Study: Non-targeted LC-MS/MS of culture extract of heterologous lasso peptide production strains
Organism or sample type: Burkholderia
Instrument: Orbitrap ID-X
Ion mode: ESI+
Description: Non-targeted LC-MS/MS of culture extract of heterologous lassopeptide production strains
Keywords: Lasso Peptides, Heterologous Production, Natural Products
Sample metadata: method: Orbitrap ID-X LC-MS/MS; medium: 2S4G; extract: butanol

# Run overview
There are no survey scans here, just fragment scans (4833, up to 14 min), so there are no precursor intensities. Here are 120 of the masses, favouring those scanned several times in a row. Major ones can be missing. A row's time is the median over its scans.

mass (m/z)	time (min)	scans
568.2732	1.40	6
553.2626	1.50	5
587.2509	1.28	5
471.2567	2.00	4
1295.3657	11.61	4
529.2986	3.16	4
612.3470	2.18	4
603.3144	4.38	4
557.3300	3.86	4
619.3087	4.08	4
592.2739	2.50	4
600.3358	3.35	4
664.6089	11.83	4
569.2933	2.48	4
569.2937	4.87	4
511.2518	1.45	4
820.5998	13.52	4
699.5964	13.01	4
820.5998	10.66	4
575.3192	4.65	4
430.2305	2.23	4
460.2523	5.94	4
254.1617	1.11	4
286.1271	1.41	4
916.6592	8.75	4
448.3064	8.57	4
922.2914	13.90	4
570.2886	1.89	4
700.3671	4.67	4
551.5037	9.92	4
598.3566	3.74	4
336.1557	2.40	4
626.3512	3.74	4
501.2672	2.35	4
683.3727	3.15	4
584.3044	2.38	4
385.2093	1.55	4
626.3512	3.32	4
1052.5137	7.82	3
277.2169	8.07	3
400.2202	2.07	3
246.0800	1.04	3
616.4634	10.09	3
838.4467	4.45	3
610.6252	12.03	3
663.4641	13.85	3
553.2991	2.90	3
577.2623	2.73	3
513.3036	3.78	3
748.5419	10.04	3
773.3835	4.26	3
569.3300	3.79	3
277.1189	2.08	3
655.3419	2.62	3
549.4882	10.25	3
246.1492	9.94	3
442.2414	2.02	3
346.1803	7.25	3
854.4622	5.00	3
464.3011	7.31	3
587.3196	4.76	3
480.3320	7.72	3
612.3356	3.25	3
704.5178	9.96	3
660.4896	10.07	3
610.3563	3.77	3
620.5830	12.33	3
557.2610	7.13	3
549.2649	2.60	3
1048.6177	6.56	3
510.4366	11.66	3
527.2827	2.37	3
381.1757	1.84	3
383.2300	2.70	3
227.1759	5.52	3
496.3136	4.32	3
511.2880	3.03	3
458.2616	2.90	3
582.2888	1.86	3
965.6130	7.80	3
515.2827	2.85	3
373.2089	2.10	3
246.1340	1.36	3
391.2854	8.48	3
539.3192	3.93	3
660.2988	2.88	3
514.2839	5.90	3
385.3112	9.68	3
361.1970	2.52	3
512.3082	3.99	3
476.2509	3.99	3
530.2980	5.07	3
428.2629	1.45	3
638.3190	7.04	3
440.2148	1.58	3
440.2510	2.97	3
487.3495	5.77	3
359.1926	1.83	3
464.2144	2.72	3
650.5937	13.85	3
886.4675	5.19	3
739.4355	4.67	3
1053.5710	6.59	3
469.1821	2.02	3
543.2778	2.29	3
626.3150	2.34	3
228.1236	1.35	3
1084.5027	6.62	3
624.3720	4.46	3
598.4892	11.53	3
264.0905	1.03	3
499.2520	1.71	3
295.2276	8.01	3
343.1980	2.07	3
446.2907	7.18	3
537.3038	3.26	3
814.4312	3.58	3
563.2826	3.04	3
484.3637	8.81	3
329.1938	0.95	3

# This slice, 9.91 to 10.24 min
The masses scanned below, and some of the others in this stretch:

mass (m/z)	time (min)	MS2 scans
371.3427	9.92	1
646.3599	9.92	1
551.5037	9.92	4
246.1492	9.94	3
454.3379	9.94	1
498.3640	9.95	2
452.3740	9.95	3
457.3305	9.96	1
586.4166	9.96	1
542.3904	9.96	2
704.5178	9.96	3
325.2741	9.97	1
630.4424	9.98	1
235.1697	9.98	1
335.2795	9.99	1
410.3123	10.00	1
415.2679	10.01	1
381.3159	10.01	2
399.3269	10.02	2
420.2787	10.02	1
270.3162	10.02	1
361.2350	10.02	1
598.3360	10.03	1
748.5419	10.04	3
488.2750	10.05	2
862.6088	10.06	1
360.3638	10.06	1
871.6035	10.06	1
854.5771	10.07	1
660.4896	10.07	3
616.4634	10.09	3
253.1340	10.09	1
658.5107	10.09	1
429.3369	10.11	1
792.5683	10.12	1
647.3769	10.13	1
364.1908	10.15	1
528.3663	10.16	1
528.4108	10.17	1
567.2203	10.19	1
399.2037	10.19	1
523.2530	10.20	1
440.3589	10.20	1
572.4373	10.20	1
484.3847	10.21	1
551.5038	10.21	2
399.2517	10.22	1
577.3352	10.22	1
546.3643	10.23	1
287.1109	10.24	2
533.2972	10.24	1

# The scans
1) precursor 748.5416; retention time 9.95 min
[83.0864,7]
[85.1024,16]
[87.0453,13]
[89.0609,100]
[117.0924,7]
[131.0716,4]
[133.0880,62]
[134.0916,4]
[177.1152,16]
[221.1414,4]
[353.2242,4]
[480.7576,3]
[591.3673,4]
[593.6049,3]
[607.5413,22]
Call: Best ion formula, uncertain: C36H78NO14+.

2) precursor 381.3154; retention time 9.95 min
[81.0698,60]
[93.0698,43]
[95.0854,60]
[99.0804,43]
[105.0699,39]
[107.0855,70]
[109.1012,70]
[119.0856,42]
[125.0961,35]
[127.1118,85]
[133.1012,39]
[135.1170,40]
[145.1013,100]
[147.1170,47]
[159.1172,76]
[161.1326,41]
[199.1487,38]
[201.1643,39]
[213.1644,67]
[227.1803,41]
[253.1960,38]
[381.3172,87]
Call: The ion is C27H41O+. (p = 1.00). Likely class: Steroids and steroid derivatives.
Assigned peaks:
- 381.3172 C27H41O+ precursor
- 253.1960 C19H25+ (C8H16O lost)
- 227.1803 C17H23+ (C10H18O lost)
- 213.1644 C16H21+ (C11H20O lost)
- 201.1643 C15H21+ (C12H20O lost)
- 199.1487 C15H19+ (C12H22O lost)
- 161.1326 C12H17+
- 159.1172 C12H15+
- 147.1170 C11H15+
- 145.1013 C11H13+
- 135.1170 C10H15+
- 133.1012 C10H13+
- 127.1118 C8H15O+
- 125.0961 C8H13O+
- 119.0856 C9H11+
- 109.1012 C8H13+
- 107.0855 C8H11+
- 105.0699 C8H9+
- 99.0804 C6H11O+
- 95.0854 C7H11+
- 93.0698 C7H9+
- 81.0698 C6H9+

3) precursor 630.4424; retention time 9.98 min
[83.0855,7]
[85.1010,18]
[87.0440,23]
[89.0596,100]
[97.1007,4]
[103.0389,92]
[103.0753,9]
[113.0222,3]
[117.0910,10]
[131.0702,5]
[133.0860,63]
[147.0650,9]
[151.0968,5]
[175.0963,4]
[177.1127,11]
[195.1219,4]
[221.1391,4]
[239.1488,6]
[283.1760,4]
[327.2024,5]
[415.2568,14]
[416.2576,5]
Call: [M+NH4]+ of C30H60O12; a weak lead is CCCCCCCCCCOCCOCCOCCOCCOCCOCCOCCOCCOCCOCC(=O)O or something close to it. (p = 0.52). Likely class: Carboxylic acids and derivatives.
Structure candidates for C30H60O12 [M+NH4]+, most likely first:
- CCCCCCCCCCOCCOCCOCCOCCOCCOCCOCCOCCOCCOCC(=O)O (0.39)
- other (0.61)
Assigned peaks:
- 327.2024 C14H31O8+
- 283.1760 C12H27O7+
- 239.1488 C10H23O6+
- 221.1391 C10H21O5+
- 195.1219 C8H19O5+
- 177.1127 C8H17O4+
- 151.0968 C6H15O4+
- 147.0650 C6H11O4+
- 133.0860 C6H13O3+
- 131.0702 C6H11O3+
- 117.0910 C6H13O2+
- 103.0753 C5H11O2+
- 103.0389 C4H7O3+
- 89.0596 C4H9O2+
- 87.0440 C4H7O2+
- 85.1010 C6H13+
- 83.0855 C6H11+

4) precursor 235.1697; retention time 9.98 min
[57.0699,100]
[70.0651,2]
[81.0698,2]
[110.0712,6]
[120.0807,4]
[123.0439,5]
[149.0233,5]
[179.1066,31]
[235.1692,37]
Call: Tentatively 3,5-Ditert-butyl-4-hydroxybenzaldehyde, CC(C)(C)c1cc(C=O)cc(C(C)(C)C)c1O (C15H22O2, [M+H]+). (p = 0.54).
Structure candidates for C15H22O2 [M+H]+, most likely first:
- 3,5-Ditert-butyl-4-hydroxybenzaldehyde, CC(C)(C)c1cc(C=O)cc(C(C)(C)C)c1O (0.54)
- 3,5-Di-tert-butylsalicylaldehyde, CC(C)(C)c1cc(C=O)c(O)c(C(C)(C)C)c1 (0.06)
- other (0.40)
Assigned peaks:
- 235.1692 C15H23O2+ precursor
- 179.1066 C11H15O2+ (C4H8 lost)
- 123.0439 C7H7O2+ (C8H16 lost)
- 57.0699 C4H9+ (C11H14O2 lost)

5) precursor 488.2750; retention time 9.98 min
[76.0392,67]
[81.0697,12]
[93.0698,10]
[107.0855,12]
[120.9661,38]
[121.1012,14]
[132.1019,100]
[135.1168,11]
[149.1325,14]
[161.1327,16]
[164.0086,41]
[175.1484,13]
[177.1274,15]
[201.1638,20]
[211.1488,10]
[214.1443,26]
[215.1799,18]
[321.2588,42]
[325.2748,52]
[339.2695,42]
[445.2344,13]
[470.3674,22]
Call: Ion C22H44NNaO7P+, likely [M+Na]+ of C22H44NO7P; structure open. (p = 0.89). Likely class: Glycerophospholipids. This scan alone may not settle the call.
Assigned peaks:
- 445.2344 C20H39NaO7P+ (C2H5N lost)
- 325.2748 C20H37O3+ (C2H7NNaO4P lost)
- 215.1799 C16H23+
- 214.1443 C11H20NO3+
- 211.1488 C16H19+
- 201.1638 C15H21+
- 177.1274 C12H17O+
- 175.1484 C13H19+
- 164.0086 C2H8NNaO4P+
- 161.1327 C12H17+
- 149.1325 C11H17+
- 135.1168 C10H15+
- 132.1019 C6H14NO2+
- 121.1012 C9H13+
- 107.0855 C8H11+
- 93.0698 C7H9+
- 81.0697 C6H9+
- 76.0392 C2H6NO2+

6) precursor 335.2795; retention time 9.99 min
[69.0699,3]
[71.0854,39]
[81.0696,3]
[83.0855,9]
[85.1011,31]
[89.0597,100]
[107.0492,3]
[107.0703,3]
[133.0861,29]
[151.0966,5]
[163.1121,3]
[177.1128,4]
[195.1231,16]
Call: [M+H]+ of C18H38O5; a weak lead is 2-[2-[2-(2-decoxyethoxy)ethoxy]ethoxy]ethanol, CCCCCCCCCCOCCOCCOCCOCCO or something close to it. (p = 0.68). Likely class: Organooxygen compounds.
Assigned peaks:
- 195.1231 C8H19O5+ (C10H20 lost)
- 151.0966 C6H15O4+ (C12H24O lost)
- 85.1011 C6H13+
- 83.0855 C6H11+
- 71.0854 C5H11+

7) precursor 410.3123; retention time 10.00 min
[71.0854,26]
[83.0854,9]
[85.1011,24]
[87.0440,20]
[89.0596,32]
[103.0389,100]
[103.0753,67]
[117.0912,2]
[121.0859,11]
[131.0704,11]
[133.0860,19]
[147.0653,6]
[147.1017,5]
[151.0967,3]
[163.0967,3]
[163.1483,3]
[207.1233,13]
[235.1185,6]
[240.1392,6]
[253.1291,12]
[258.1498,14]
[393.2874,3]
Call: [M+NH4]+ of C20H40O7; a weak lead is 2-[2-[2-[2-(2-decoxyethoxy)ethoxy]ethoxy]ethoxy]acetic acid, CCCCCCCCCCOCCOCCOCCOCCOCC(=O)O or something close to it. (p = 0.56). Likely class: Carboxylic acids and derivatives.
Assigned peaks:
- 253.1291 C10H21O7+ (C10H23N lost)
- 207.1233 C9H19O5+
- 147.1017 C7H15O3+
- 147.0653 C6H11O4+
- 133.0860 C6H13O3+
- 131.0704 C6H11O3+
- 121.0859 C5H13O3+
- 103.0753 C5H11O2+
- 103.0389 C4H7O3+
- 89.0596 C4H9O2+
- 87.0440 C4H7O2+
- 85.1011 C6H13+
- 83.0854 C6H11+
- 71.0854 C5H11+

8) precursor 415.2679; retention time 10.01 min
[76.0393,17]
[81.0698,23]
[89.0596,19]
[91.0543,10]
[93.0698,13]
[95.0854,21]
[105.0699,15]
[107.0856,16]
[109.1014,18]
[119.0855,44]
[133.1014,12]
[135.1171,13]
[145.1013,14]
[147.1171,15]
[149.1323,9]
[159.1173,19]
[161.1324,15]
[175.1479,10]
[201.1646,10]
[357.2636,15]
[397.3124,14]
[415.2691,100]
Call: Appears at about the same time as scan 7, and the two masses fit one molecule, C20H40O7, as [M+NH4]+ there and [M+Na]+ here. Going by this scan only: Low-mass fragments fit 161.1324 C12H17+, 159.1173 C12H15+, 149.1323 C11H17+, 147.1171 C11H15+, 145.1013 C11H13+, 135.1171 C10H15+, 133.1014 C10H13+, 119.0855 C9H11+, 109.1014 C8H13+, 107.0856 C8H11+, 105.0699 C8H9+, 95.0854 C7H11+, 93.0698 C7H9+, 91.0543 C7H7+, 89.0596 C4H9O2+, 81.0698 C6H9+, 76.0393 C2H6NO2+. Possible markers: 91.0543 (benzyl or tropylium), 89.0596 (polyethylene glycol unit). Formula: undetermined. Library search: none.

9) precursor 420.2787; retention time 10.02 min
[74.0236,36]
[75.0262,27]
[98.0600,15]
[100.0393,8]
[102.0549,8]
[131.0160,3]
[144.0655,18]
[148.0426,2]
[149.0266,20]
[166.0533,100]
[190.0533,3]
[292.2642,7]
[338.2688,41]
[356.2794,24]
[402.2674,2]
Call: Ion C21H42NO5S+, likely [M+H]+ of C21H41NO5S; structure open. (p = 0.99). Likely class: Carboxylic acids and derivatives.
Structure candidates for C21H41NO5S [M+H]+, most likely first:
- CCCCCCCCCCCCCC(O)CC(=O)NC(CCS(C)=O)C(=O)O (in silico) (0.15)
- other (0.85)
Assigned peaks:
- 356.2794 C20H38NO4+ (CH4OS lost)
- 338.2688 C20H36NO3+
- 292.2642 C19H34NO+
- 166.0533 C5H12NO3S+
- 149.0266 C5H9O3S+
- 144.0655 C6H10NO3+
- 102.0549 C4H8NO2+
- 100.0393 C4H6NO2+
- 98.0600 C5H8NO+
- 75.0262 C3H7S+
- 74.0236 C2H4NO2+

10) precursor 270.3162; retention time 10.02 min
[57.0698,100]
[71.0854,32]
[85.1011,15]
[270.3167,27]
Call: The ion is C18H40N+. (p = 1.00). Likely class: Organonitrogen compounds.
Assigned peaks:
- 270.3167 C18H40N+ precursor
- 85.1011 C6H13+ (C12H27N lost)
- 71.0854 C5H11+ (C13H29N lost)
- 57.0698 C4H9+

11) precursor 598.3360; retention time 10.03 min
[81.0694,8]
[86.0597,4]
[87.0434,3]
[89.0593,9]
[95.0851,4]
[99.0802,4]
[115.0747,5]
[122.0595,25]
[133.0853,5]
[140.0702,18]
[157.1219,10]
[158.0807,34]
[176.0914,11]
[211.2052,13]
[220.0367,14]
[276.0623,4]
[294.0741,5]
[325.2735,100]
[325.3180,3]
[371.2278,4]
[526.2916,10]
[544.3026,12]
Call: Best ion formula, uncertain: C27H53NO11P+. This ion alone may not settle the call. (p = 0.60).
Assigned peaks:
- 544.3026 C27H47NO8P+ (3 H2O lost)
- 526.2916 C27H45NO7P+
- 325.2735 C20H37O3+
- 294.0741 C10H17NO7P+
- 220.0367 C7H11NO5P+
- 211.2052 C14H27O+
- 176.0914 C7H14NO4+
- 158.0807 C7H12NO3+
- 157.1219 C9H17O2+
- 140.0702 C7H10NO2+
- 133.0853 C6H13O3+
- 122.0595 C7H8NO+
- 115.0747 C6H11O2+
- 99.0802 C6H11O+
- 89.0593 C4H9O2+
- 86.0597 C4H8NO+
- 81.0694 C6H9+

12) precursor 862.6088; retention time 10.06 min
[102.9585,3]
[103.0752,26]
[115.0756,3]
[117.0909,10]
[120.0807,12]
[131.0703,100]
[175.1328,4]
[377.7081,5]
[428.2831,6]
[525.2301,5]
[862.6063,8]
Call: Best ion formula, uncertain: C42H88NO16+. (p = 0.57).
Structure candidates for C42H84O16 [M+NH4]+, most likely first:
- CC(O)COC(C)COC(C)COC(C)COC(C)COC(C)COC(C)COC(C)COC(C)COC(C)COC(C)COC(C)COC(C)COC(C)C(=O)O (in silico) (0.08)
- CC(O)COC(C)COC(C)COC(C)COC(C)COC(C)COC(C)COC(C)COC(C)COC(C)COC(C)COC(C)COC(C)COCCC(=O)O (0.05)
- other (0.87)
Assigned peaks:
- 862.6063 C42H88NO16+ precursor
- 131.0703 C6H11O3+
- 117.0909 C6H13O2+
- 103.0752 C5H11O2+

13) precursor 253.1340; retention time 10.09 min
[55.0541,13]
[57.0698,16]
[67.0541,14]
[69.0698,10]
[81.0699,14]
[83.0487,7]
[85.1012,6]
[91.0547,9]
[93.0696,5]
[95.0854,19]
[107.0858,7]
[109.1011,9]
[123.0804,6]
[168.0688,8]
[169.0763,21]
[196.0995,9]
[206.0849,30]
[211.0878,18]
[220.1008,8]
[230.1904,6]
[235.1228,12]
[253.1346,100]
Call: Ion C16H17N2O+, likely [M+H]+ of C16H16N2O; structure open. (p = 0.71).
Assigned peaks:
- 253.1346 C16H17N2O+ precursor
- 235.1228 C16H15N2+ (H2O lost)
- 206.0849 C14H10N2+•
- 196.0995 C13H12N2+•
- 169.0763 C11H9N2+ (C5H8O lost)
- 168.0688 C11H8N2+•
- 123.0804 C8H11O+ (C8H6N2 lost)
- 109.1011 C8H13+ (C8H4N2O lost)
- 107.0858 C8H11+ (C8H6N2O lost)
- 95.0854 C7H11+ (C9H6N2O lost)
- 93.0696 C7H9+ (C9H8N2O lost)
- 91.0547 C7H7+ (C9H10N2O lost)
- 83.0487 C5H7O+ (C11H10N2 lost)
- 81.0699 C6H9+ (C10H8N2O lost)
- 69.0698 C5H9+ (C11H8N2O lost)
- 67.0541 C5H7+ (C11H10N2O lost)
- 57.0698 C4H9+ (C12H8N2O lost)
- 55.0541 C4H7+ (C12H10N2O lost)

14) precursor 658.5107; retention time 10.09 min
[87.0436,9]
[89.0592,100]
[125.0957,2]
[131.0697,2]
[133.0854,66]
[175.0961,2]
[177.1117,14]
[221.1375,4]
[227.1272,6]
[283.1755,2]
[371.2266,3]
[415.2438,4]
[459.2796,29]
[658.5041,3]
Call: Ion C33H72NO11+, likely [M+NH4]+ of C33H68O11; structure open. (p = 0.77). Likely class: Organooxygen compounds.
Structure candidates for C33H68O11 [M+NH4]+, most likely first:
- C13-Alcohol-10-ethoxylate, CCCCCCCCCCCCCOCCOCCOCCOCCOCCOCCOCCOCCOCCOCCO (0.23)
- CCCCCCCCCCCC(C)OCCOCCOCCOCCOCCOCCOCCOCCOCCOCCO (0.20)
- CC(C)CCCCCCCCCCOCCOCCOCCOCCOCCOCCOCCOCCOCCOCCO (0.05)
- other (0.52)
Assigned peaks:
- 658.5041 C33H72NO11+ precursor
- 459.2796 C20H43O11+ (C13H29N lost)
- 227.1272 C12H19O4+
- 221.1375 C10H21O5+
- 177.1117 C8H17O4+
- 133.0854 C6H13O3+
- 89.0592 C4H9O2+
- 87.0436 C4H7O2+

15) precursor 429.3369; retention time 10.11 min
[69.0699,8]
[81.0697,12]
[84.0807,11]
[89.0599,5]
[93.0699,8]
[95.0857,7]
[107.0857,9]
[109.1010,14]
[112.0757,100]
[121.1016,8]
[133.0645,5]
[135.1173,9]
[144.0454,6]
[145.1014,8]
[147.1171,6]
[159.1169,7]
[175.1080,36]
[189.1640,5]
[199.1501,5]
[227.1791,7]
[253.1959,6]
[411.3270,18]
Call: Precursor loses H2O to 411.3270. Low-mass fragments fit 159.1169 C12H15+, 147.1171 C11H15+, 145.1014 C11H13+, 135.1173 C10H15+, 121.1016 C9H13+, 112.0757 C6H10NO+, 109.1010 C8H13+, 107.0857 C8H11+, 95.0857 C7H11+, 93.0699 C7H9+, 89.0599 C4H9O2+, 84.0807 C5H10N+, 81.0697 C6H9+, 69.0699 C5H9+. Formula: undetermined. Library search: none.

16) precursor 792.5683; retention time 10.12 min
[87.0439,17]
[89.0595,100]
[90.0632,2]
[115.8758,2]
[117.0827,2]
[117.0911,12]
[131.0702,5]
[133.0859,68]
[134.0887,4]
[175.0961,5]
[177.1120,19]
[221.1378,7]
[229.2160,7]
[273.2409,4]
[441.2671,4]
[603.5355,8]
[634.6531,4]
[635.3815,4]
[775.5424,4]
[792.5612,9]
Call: Low-mass fragments fit 133.0859 C6H13O3+, 117.0911 C6H13O2+, 89.0595 C4H9O2+, 87.0439 C4H7O2+. Possible markers: 133.0859 (polyethylene glycol unit), 89.0595 (polyethylene glycol unit). Formula: undetermined. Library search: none.

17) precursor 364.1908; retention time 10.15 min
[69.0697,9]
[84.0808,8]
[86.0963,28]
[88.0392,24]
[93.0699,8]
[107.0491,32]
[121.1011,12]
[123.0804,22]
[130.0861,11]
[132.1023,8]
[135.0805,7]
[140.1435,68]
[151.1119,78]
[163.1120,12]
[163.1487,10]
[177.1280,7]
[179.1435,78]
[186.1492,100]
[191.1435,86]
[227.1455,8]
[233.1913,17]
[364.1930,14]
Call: Best ion formula, uncertain: C23H26NO3+. This scan alone may not settle the call. (p = 0.77).
Assigned peaks:
- 364.1930 C23H26NO3+ precursor
- 191.1435 C13H19O+ (C10H7NO2 lost)
- 179.1435 C12H19O+ (C11H7NO2 lost)
- 177.1280 C12H17O+ (C11H9NO2 lost)
- 163.1487 C12H19+
- 163.1120 C11H15O+
- 151.1119 C10H15O+
- 140.1435 C9H18N+
- 135.0805 C9H11O+
- 132.1023 C6H14NO2+
- 130.0861 C6H12NO2+
- 123.0804 C8H11O+
- 121.1011 C9H13+
- 107.0491 C7H7O+
- 93.0699 C7H9+
- 88.0392 C3H6NO2+
- 86.0963 C5H12N+
- 84.0808 C5H10N+
- 69.0697 C5H9+

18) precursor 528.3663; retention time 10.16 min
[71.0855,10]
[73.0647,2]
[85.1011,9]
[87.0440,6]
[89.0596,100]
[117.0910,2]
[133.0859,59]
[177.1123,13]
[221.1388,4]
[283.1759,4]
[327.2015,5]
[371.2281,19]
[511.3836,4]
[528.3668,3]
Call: Tentative formulas, best first: C25H55NO8P+ 0.58. If right, neutral C25H54NO8P, [M+H]+. Assuming C25H55NO8P+: assigned ions: 177.1123 C8H17O4+, 133.0859 C6H13O3+, 89.0596 C4H9O2+, 87.0440 C4H7O2+, 85.1011 C6H13+, 71.0855 C5H11+. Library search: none.

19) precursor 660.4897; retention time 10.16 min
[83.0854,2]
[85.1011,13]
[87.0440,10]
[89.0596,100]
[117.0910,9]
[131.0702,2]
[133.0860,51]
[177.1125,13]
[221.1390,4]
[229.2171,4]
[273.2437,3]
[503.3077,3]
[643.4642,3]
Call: [M+NH4]+ of C32H66O12; a weak lead is CCCCCCCCCCOCCOCCOCCOCCOCCOCCOCCOCCOCCOCCOCCO or something close to it. (p = 0.59). Likely class: Organooxygen compounds.
Assigned peaks:
- 229.2171 C14H29O2+
- 221.1390 C10H21O5+
- 177.1125 C8H17O4+
- 133.0860 C6H13O3+
- 117.0910 C6H13O2+
- 89.0596 C4H9O2+
- 87.0440 C4H7O2+
- 85.1011 C6H13+

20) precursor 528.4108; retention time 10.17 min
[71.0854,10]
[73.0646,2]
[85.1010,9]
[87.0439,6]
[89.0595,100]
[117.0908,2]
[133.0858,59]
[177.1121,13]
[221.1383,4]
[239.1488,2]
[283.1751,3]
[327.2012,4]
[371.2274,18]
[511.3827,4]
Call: [M+NH4]+ of C26H54O9; a weak lead is CCCCCCCCCCOCCOCCOCCOCCOCCOCCOCCOCCO or something close to it. (p = 0.70). Likely class: Organooxygen compounds.
Assigned peaks:
- 371.2274 C16H35O9+ (C10H23N lost)
- 327.2012 C14H31O8+
- 177.1121 C8H17O4+
- 133.0858 C6H13O3+
- 89.0595 C4H9O2+
- 87.0439 C4H7O2+
- 85.1010 C6H13+
- 71.0854 C5H11+

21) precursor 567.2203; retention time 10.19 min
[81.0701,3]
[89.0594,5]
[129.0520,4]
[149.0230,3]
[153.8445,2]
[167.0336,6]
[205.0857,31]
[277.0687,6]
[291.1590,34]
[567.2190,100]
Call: Ion C29H36NaO10+, likely [M+Na]+ of C29H36O10; structure open. (p = 0.80).
Assigned peaks:
- 567.2190 C29H36NaO10+ precursor
- 291.1590 C17H23O4+
- 277.0687 C12H14NaO6+
- 205.0857 C12H13O3+
- 167.0336 C8H7O4+
- 149.0230 C8H5O3+
- 129.0520 C4H10NaO3+
- 89.0594 C4H9O2+
- 81.0701 C6H9+

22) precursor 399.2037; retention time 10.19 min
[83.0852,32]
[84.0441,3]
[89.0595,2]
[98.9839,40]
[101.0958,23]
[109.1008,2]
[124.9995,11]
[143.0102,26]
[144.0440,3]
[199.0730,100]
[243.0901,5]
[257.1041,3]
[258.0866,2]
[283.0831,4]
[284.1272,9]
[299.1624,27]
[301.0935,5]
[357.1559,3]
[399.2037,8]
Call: Low-mass fragments fit 101.0958 C6H13O+, 83.0852 C6H11+. Formula: undetermined. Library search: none.

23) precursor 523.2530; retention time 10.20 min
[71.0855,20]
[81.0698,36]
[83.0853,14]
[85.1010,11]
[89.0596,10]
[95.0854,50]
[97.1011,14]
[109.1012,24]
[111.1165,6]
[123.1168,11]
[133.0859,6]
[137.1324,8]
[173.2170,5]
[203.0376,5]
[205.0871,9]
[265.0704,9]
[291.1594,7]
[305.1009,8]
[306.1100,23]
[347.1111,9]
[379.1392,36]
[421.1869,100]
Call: Best ion formula, uncertain: C26H36N4NaO6+. This ion alone may not settle the call. (p = 0.76).
Assigned peaks:
- 421.1869 C23H25N4O4+
- 347.1111 C17H16N4NaO3+ (C9H20O3 lost)
- 306.1100 C17H17NNaO3+
- 137.1324 C10H17+
- 123.1168 C9H15+
- 111.1165 C8H15+
- 109.1012 C8H13+
- 97.1011 C7H13+
- 95.0854 C7H11+
- 85.1010 C6H13+
- 83.0853 C6H11+
- 81.0698 C6H9+
- 71.0855 C5H11+

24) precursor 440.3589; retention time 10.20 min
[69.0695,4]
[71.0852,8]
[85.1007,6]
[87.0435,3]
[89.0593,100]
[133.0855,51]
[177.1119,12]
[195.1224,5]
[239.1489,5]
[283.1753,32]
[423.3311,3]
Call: [M+NH4]+ of C22H46O7; a weak lead is CCCCCCCCCCOCCOCCOCCOCCOCCOCCO or something close to it. (p = 0.62). Likely class: Organooxygen compounds.
Assigned peaks:
- 283.1753 C12H27O7+ (C10H23N lost)
- 239.1489 C10H23O6+
- 195.1224 C8H19O5+
- 177.1119 C8H17O4+
- 133.0855 C6H13O3+
- 89.0593 C4H9O2+
- 85.1007 C6H13+
- 71.0852 C5H11+
- 69.0695 C5H9+

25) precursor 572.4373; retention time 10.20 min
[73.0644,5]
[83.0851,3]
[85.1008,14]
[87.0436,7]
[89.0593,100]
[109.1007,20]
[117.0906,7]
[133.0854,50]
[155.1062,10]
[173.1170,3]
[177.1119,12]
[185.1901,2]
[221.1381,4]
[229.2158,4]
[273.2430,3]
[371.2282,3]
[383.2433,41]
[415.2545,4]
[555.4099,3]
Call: Ion C28H62NO10+, likely [M+NH4]+ of C28H58O10; structure open. (p = 0.94). Likely class: Organooxygen compounds.
Structure candidates for C28H58O10 [M+NH4]+, most likely first:
- CCCCCCCCCCOCCOCCOCCOCCOCCOCCOCCOCCOCCO (0.53)
- CC(C)CCCCCCCOCCOCCOCCOCCOCCOCCOCCOCCOCCO (0.04)
- other (0.43)
Assigned peaks:
- 229.2158 C14H29O2+
- 177.1119 C8H17O4+
- 155.1062 C9H15O2+
- 133.0854 C6H13O3+
- 117.0906 C6H13O2+
- 109.1007 C8H13+
- 89.0593 C4H9O2+
- 87.0436 C4H7O2+
- 85.1008 C6H13+
- 73.0644 C4H9O+

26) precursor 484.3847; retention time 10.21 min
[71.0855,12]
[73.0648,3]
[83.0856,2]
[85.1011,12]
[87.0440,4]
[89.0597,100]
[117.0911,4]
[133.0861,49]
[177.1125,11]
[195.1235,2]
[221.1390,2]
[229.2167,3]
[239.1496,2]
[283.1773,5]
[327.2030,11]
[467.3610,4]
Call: [M+NH4]+ of C24H50O8; a weak lead is CCCCCCCCCCOCCOCCOCCOCCOCCOCCOCCO or something close to it. (p = 0.67). Likely class: Organooxygen compounds.
Assigned peaks:
- 177.1125 C8H17O4+
- 133.0861 C6H13O3+
- 117.0911 C6H13O2+
- 89.0597 C4H9O2+
- 85.1011 C6H13+
- 71.0855 C5H11+

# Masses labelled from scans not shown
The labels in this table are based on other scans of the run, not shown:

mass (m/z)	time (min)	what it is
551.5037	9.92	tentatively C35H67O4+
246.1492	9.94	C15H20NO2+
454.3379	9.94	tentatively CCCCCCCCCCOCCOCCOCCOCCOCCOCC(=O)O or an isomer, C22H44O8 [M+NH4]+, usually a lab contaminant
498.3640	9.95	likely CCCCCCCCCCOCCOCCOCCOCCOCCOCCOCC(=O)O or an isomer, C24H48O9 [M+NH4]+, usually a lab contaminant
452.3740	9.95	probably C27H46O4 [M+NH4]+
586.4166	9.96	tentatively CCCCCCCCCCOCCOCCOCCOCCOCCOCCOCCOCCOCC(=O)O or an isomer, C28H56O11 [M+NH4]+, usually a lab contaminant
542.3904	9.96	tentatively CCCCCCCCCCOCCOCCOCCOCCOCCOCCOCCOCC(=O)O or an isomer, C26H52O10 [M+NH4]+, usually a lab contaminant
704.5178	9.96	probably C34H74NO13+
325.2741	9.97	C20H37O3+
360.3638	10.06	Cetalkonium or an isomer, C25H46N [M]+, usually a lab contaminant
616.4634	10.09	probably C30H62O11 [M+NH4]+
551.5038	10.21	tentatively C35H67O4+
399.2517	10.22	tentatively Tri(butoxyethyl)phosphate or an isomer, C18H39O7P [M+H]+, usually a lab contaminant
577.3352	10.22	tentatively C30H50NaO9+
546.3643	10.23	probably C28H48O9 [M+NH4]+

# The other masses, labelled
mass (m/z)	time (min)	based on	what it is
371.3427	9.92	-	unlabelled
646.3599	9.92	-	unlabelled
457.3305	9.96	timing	probably [M+Na]+ of the molecule that gives 452.3740 (C27H46O4)
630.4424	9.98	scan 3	tentatively CCCCCCCCCCOCCOCCOCCOCCOCCOCCOCCOCCOCCOCC(=O)O or an isomer, C30H60O12 [M+NH4]+, usually a lab contaminant
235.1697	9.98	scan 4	tentatively 3,5-Ditert-butyl-4-hydroxybenzaldehyde, C15H22O2 [M+H]+, usually a lab contaminant
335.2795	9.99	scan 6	tentatively 2-[2-[2-(2-decoxyethoxy)ethoxy]ethoxy]ethanol or an isomer, C18H38O5 [M+H]+, usually a lab contaminant
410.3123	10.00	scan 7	tentatively 2-[2-[2-[2-(2-decoxyethoxy)ethoxy]ethoxy]ethoxy]acetic acid or an isomer, C20H40O7 [M+NH4]+, usually a lab contaminant
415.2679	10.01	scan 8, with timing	probably [M+Na]+ of the molecule that gives 410.3123 (C20H40O7), usually a lab contaminant
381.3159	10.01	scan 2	C27H41O+
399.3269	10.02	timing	probably [M+H-2H2O]+ of the molecule that gives 452.3740 (C27H46O4)
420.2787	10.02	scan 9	probably C21H41NO5S [M+H]+
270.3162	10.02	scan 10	C18H40N+
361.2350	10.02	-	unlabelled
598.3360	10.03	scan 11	tentatively C27H53NO11P+
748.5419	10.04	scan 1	tentatively C36H78NO14+
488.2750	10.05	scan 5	probably C22H44NO7P [M+Na]+
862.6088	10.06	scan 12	tentatively C42H88NO16+
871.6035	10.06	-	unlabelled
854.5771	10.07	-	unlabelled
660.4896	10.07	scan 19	tentatively CCCCCCCCCCOCCOCCOCCOCCOCCOCCOCCOCCOCCOCCOCCO or an isomer, C32H66O12 [M+NH4]+, usually a lab contaminant
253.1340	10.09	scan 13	probably C16H16N2O [M+H]+
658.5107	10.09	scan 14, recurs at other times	probably C33H68O11 [M+NH4]+ (perhaps background, or a peak's tail)
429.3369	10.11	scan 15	unlabelled
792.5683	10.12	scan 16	unlabelled
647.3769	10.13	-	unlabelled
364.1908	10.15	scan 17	tentatively C23H26NO3+
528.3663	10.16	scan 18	unlabelled
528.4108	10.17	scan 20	tentatively CCCCCCCCCCOCCOCCOCCOCCOCCOCCOCCOCCO or an isomer, C26H54O9 [M+NH4]+, usually a lab contaminant
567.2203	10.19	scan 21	probably C29H36O10 [M+Na]+
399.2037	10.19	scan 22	unlabelled
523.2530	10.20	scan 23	tentatively C26H36N4NaO6+
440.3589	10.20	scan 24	tentatively CCCCCCCCCCOCCOCCOCCOCCOCCOCCO or an isomer, C22H46O7 [M+NH4]+, usually a lab contaminant
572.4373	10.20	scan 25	probably C28H58O10 [M+NH4]+
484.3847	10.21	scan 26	tentatively CCCCCCCCCCOCCOCCOCCOCCOCCOCCOCCO or an isomer, C24H50O8 [M+NH4]+, usually a lab contaminant
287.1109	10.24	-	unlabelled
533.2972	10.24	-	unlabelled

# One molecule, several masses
- At 9.95 min, 3 masses probably come from one molecule, C27H46O4: 452.3740 [M+NH4]+, 457.3305 [M+Na]+ and 399.3269 [M+H-2H2O]+.
- At 10.00 min, 2 masses probably come from one molecule, tentatively 2-[2-[2-[2-(2-decoxyethoxy)ethoxy]ethoxy]ethoxy]acetic acid or an isomer (C20H40O7), usually a lab contaminant: 410.3123 [M+NH4]+ and 415.2679 [M+Na]+.